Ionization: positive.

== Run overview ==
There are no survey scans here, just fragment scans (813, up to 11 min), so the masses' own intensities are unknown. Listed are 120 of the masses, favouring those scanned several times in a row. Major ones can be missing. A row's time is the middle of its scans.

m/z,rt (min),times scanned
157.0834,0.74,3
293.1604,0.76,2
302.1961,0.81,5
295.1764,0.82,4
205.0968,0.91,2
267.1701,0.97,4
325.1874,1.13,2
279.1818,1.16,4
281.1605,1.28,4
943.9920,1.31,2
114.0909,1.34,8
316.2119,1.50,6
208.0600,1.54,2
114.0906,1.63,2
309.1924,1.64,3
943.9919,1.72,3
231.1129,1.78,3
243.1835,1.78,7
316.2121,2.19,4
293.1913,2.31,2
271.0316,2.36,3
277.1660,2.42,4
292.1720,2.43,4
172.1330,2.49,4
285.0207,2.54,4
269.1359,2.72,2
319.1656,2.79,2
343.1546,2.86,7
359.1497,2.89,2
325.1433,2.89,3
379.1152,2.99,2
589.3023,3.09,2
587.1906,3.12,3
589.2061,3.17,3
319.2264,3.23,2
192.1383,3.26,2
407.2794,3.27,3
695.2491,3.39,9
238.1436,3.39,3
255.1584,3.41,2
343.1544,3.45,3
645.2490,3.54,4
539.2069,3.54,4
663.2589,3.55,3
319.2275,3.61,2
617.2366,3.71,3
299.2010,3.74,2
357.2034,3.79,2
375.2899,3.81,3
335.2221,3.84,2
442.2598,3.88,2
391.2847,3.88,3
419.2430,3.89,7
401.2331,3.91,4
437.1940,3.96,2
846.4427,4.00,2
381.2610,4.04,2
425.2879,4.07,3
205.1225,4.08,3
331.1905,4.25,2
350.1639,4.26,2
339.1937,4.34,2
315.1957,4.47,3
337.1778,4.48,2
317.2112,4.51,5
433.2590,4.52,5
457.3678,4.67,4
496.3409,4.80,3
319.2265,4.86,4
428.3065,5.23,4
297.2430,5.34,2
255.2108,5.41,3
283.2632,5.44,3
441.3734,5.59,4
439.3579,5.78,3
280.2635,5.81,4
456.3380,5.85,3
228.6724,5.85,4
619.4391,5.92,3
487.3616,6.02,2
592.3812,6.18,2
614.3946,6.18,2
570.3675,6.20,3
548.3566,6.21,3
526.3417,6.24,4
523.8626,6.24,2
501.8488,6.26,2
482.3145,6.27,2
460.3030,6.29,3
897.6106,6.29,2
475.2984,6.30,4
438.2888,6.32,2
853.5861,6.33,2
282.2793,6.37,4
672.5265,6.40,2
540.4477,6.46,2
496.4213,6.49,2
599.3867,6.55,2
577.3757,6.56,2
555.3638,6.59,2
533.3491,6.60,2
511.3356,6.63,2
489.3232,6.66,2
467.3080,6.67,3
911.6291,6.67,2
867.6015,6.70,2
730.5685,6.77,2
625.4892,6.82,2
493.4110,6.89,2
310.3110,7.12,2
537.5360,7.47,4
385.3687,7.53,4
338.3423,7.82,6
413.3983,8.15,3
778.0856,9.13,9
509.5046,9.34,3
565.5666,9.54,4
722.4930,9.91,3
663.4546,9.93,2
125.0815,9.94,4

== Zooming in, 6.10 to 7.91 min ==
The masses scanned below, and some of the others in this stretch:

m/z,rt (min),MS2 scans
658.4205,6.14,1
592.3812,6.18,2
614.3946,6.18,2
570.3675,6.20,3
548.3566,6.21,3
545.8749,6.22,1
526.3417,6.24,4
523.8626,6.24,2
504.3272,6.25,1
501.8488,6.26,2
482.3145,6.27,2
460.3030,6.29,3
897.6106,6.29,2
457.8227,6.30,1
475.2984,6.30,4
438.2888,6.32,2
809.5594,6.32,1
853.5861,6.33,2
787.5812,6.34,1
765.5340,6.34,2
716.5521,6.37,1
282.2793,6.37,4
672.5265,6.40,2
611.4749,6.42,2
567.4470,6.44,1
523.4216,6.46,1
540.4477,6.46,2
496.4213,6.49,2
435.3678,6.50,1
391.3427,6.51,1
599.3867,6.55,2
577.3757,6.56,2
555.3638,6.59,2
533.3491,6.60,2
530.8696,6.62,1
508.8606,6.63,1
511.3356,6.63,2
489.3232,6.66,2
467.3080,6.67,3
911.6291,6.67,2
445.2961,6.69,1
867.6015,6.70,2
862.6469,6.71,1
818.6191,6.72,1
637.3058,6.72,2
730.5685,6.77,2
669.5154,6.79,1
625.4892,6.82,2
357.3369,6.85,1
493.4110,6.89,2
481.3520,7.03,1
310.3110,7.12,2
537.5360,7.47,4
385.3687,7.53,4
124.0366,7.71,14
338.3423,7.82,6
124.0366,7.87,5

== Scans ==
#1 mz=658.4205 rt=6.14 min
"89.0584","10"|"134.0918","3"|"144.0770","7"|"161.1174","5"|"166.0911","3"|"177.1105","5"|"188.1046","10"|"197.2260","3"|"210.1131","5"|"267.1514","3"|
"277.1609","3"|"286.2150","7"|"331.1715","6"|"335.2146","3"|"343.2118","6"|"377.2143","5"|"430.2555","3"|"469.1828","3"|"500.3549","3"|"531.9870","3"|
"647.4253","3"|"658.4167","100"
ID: Low-mass fragments fit 161.1174 C8H17O3+, 144.0770 C5H10N3O2+.

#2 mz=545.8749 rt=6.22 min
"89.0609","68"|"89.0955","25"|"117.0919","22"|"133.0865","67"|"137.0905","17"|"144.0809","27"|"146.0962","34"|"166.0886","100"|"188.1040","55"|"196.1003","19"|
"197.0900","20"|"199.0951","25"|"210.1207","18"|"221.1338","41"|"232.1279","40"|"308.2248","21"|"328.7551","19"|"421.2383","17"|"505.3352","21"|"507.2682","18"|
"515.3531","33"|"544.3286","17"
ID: Low-mass fragments fit 146.0962 C10H12N+, 144.0809 C10H10N+, 133.0865 C6H13O3+, 89.0955 C5H13O+.

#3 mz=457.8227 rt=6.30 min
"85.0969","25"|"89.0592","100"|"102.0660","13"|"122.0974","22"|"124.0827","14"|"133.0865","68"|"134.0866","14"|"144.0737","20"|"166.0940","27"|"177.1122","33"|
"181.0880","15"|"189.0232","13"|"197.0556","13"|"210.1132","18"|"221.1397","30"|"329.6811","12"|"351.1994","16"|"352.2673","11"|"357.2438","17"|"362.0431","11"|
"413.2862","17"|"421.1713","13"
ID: Low-mass fragments fit 133.0865 C6H13O3+, 102.0660 C3H8N3O+, 89.0592 C4H9O2+.

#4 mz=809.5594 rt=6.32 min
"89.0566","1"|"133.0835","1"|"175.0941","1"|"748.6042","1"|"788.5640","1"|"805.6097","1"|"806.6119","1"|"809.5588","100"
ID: Tentative composition C40H82NaO14+. Another ion of the same compound would help confirm this.

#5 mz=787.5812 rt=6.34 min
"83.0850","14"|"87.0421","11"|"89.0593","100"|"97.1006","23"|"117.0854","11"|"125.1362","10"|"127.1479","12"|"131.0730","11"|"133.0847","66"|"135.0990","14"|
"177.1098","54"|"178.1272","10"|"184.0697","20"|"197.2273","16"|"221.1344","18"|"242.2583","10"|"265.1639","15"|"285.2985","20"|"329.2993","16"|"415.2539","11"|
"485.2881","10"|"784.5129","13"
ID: Tentative composition C40H83O14+. A better scan would help confirm this.

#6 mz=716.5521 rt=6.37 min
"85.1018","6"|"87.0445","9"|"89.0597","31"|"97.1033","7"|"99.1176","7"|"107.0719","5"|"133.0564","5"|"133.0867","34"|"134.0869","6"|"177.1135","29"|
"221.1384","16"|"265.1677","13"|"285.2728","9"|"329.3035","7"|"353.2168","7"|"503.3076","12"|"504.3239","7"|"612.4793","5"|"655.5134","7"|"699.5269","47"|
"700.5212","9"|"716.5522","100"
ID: Peaks explained: 699.5269 C36H75O12+, 133.0867 C6H13O3+, 89.0597 C4H9O2+. Composition C36H78NO12+; not identified further. Confidence 0.95. Class: Organooxygen compounds.

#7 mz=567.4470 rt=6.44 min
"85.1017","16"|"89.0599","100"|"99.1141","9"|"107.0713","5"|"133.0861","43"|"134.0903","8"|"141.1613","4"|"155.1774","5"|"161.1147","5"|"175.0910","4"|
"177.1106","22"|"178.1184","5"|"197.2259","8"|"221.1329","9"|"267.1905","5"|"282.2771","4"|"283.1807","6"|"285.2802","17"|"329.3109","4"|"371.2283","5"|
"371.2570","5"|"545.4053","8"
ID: Composition C30H63O9+; not identified further. Another ion of the same compound would help confirm this. Confidence 0.94.

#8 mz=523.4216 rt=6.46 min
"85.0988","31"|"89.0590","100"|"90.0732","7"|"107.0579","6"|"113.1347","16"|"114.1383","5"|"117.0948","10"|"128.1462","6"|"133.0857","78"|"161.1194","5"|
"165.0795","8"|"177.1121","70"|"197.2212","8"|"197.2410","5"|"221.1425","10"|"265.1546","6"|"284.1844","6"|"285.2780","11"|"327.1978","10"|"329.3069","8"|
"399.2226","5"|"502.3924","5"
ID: Tentative composition C28H59O8+. Another ion of the same compound would help confirm this. Confidence 0.64.

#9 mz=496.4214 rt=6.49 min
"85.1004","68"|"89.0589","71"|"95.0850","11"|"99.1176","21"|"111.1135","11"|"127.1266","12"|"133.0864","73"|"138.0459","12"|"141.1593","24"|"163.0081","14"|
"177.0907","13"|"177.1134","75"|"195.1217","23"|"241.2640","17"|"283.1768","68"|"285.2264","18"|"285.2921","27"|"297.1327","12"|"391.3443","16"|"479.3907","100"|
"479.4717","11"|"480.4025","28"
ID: Fragments: 195.1217 C8H19O5+, 177.0907 C11H13O2+, 99.1176 C7H15+, 85.1004 C6H13+. Likely formula C26H54O7 ([M+NH4]+, ion C26H58NO7+).

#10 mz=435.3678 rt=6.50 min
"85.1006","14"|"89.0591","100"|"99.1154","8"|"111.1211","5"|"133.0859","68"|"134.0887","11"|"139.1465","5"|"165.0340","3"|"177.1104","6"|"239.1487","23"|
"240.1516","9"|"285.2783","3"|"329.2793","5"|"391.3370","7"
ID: Likely formula C24H50O6 ([M+H]+, ion C24H51O6+). Confidence 0.96. Class: Organooxygen compounds.
Ranked candidates for C24H50O6 [M+H]+: CCCCCCCCCCCCCCOCCOCCOCCOCCOCCO, p=47%; other, p=53%

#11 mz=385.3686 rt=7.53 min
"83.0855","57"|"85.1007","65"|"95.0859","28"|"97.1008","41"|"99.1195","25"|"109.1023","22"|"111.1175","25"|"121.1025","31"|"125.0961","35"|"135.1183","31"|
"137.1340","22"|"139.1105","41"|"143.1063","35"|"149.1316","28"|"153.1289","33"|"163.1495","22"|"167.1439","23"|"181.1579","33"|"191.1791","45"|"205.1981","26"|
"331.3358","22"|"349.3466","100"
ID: Precursor loses 2 H2O to 349.3466, 3 H2O to 331.3358. Likely formula C24H48O3 ([M+H]+, ion C24H49O3+). Confidence 0.87. Class: Fatty Acyls.
Ranked candidates for C24H48O3 [M+H]+: 24-hydroxytetracosanoate, O=C(O)CCCCCCCCCCCCCCCCCCCCCCCO, p=19%; 8-hydroxytetracosanoic acid, CCCCCCCCCCCCCCCCC(O)CCCCCCC(=O)O, p=4%; other, p=77%

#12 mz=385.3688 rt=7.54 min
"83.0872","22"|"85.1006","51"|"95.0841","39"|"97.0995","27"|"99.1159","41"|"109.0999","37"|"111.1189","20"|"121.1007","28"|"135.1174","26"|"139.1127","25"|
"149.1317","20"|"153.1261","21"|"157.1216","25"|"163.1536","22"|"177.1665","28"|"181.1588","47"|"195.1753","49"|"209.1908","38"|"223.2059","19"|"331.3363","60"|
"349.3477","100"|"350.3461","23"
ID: Precursor loses 2 H2O to 349.3477, 3 H2O to 331.3363. Tentative composition C24H49O3+. A better scan would help confirm this. Confidence 0.70.
Ranked candidates for C24H48O3 [M+H]+: 24-hydroxytetracosanoate, O=C(O)CCCCCCCCCCCCCCCCCCCCCCCO, p=10%; other, p=90%

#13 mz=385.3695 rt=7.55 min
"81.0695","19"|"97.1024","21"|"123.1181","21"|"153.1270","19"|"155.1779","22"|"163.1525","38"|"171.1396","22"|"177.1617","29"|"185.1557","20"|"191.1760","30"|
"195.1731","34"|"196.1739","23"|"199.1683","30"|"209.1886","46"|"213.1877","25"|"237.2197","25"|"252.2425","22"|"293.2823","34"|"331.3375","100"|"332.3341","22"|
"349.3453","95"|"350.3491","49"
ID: Precursor loses 3 H2O to 331.3375. Tentative composition C24H49O3+. A better scan would help confirm this. Some main peaks are unassigned, so the spectrum may be mixed.

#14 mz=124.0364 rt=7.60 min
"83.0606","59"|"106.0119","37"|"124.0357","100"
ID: Tentative composition C4H7NNaO2+. A better scan would help confirm this.

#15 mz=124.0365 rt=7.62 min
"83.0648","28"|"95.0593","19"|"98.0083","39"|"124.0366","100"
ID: Tentative composition C4H7NNaO2+. A better scan would help confirm this.

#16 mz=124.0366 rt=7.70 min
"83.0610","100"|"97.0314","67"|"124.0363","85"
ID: Tentative composition C4H7NNaO2+. A better scan would help confirm this.

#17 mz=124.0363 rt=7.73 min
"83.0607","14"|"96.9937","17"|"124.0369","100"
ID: Tentative composition C4H7NNaO2+. A better scan would help confirm this.

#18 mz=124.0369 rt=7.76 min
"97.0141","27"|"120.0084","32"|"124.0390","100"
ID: Tentative composition C4H7NNaO2+. A better scan would help confirm this.

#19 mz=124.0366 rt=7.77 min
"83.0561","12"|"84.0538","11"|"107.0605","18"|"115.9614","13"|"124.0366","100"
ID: Tentative composition C4H7NNaO2+. A better scan would help confirm this.

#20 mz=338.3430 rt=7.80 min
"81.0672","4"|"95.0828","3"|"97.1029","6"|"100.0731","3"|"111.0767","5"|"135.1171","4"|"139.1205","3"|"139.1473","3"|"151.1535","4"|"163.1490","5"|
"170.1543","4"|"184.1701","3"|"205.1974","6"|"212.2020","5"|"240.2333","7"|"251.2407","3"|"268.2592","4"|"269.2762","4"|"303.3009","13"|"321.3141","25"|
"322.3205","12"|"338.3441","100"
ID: Low-mass fragments fit 170.1543 C10H20NO+, 135.1171 C10H15+.

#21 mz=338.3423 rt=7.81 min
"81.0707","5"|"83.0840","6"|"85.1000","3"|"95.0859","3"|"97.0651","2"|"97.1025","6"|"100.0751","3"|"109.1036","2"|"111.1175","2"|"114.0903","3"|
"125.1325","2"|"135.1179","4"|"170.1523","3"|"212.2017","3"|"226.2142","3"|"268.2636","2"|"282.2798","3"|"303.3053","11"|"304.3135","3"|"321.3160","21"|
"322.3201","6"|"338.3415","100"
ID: Likely formula C22H43NO ([M+H]+, ion C22H44NO+). Confidence 0.97. Class: Fatty Acyls.

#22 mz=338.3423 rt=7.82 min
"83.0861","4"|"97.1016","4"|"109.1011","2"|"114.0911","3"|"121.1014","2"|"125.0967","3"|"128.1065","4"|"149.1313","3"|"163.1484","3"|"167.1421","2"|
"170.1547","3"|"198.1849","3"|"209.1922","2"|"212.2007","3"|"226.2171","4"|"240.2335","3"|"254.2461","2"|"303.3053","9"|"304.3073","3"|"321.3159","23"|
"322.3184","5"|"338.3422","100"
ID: Likely formula C22H43NO ([M+H]+, ion C22H44NO+). Confidence 0.97. Class: Fatty Acyls.

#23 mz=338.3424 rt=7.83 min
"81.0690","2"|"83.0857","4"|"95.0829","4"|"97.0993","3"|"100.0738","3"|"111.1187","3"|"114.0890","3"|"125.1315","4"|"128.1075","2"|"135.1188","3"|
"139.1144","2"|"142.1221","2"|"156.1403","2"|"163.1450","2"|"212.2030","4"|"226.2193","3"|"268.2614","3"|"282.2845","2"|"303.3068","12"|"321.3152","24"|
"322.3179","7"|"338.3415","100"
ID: Precursor loses NH3 to 321.3152. Composition C22H44NO+; not identified further. A better scan would help confirm this.

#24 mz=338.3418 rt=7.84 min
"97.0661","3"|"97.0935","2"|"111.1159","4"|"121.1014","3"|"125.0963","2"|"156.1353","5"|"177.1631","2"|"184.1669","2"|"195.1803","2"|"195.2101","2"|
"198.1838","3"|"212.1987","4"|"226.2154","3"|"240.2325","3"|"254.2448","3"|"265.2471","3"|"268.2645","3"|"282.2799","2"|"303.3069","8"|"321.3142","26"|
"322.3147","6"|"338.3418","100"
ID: Precursor loses NH3 to 321.3142. Tentatively the lipid FA 22:1 amide (C22H43NO, [M+H]+). Confidence 0.56.

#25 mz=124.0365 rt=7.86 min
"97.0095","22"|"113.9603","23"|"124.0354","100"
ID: Tentative composition C4H7NNaO2+. A better scan would help confirm this.

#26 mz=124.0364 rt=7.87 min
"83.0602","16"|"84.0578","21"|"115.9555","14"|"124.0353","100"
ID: Tentative composition C4H7NNaO2+. A better scan would help confirm this.

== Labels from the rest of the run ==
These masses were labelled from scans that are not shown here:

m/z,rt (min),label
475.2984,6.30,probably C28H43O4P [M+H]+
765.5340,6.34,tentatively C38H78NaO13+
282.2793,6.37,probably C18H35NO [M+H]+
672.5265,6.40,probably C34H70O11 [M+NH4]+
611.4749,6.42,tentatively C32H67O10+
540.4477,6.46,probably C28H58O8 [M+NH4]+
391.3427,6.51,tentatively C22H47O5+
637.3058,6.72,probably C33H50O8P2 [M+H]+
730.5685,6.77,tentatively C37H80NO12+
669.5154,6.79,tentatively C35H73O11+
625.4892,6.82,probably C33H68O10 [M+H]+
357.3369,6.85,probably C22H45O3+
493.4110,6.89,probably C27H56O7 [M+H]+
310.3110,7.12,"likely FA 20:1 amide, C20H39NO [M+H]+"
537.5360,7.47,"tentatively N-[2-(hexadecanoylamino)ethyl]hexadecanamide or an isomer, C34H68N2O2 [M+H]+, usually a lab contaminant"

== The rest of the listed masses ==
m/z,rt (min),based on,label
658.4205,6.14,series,"likely an ethoxylated polymer, in a series with steps of C2H4O"
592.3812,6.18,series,"likely an ethoxylated polymer, in a series with steps of C2H4O"
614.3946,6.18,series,"likely an ethoxylated polymer, in a series with steps of C2H4O"
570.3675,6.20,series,"likely an ethoxylated polymer, in a series with steps of C2H4O"
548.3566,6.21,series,"likely an ethoxylated polymer, in a series with steps of C2H4O"
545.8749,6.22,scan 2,unlabelled
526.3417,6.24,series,"likely an ethoxylated polymer, in a series with steps of C2H4O"
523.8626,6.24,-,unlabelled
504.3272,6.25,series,"likely an ethoxylated polymer, in a series with steps of C2H4O"
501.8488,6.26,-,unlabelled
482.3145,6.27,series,"likely an ethoxylated polymer, in a series with steps of C2H4O"
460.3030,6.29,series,"likely an ethoxylated polymer, in a series with steps of C2H4O"
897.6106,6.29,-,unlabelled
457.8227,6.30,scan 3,unlabelled
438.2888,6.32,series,"likely an ethoxylated polymer, in a series with steps of C2H4O"
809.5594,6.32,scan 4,tentatively C40H82NaO14+
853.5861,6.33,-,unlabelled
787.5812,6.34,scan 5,tentatively C40H83O14+
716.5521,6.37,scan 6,C36H78NO12+
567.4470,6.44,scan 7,probably C30H63O9+
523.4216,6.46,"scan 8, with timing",probably [M+H]+ of the molecule that gives 540.4477 (C28H58O8)
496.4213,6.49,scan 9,probably C26H54O7 [M+NH4]+
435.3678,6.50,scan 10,probably C24H50O6 [M+H]+
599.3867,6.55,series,"likely an ethoxylated polymer, in a series with steps of C2H4O"
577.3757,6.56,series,"likely an ethoxylated polymer, in a series with steps of C2H4O"
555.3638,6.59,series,"likely an ethoxylated polymer, in a series with steps of C2H4O"
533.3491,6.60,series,"likely an ethoxylated polymer, in a series with steps of C2H4O"
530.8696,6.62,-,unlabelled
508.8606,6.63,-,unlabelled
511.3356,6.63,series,"likely an ethoxylated polymer, in a series with steps of C2H4O"
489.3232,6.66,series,"likely an ethoxylated polymer, in a series with steps of C2H4O"
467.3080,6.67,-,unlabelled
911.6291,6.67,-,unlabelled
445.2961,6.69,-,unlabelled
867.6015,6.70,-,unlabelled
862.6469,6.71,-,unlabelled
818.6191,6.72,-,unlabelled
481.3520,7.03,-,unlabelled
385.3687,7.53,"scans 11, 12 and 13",probably C24H48O3 [M+H]+
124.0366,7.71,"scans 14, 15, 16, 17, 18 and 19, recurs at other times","tentatively C4H7NNaO2+ (perhaps background, or a peak's tail)"
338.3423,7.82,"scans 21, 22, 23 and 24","tentatively FA 22:1 amide, C22H43NO [M+H]+, usually a lab contaminant"
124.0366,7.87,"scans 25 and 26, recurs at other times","tentatively C4H7NNaO2+ (perhaps background, or a peak's tail)"

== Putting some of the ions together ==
- At 6.46 min, 2 masses probably come from one molecule, C28H58O8: 540.4477 [M+NH4]+ and 523.4216 [M+H]+.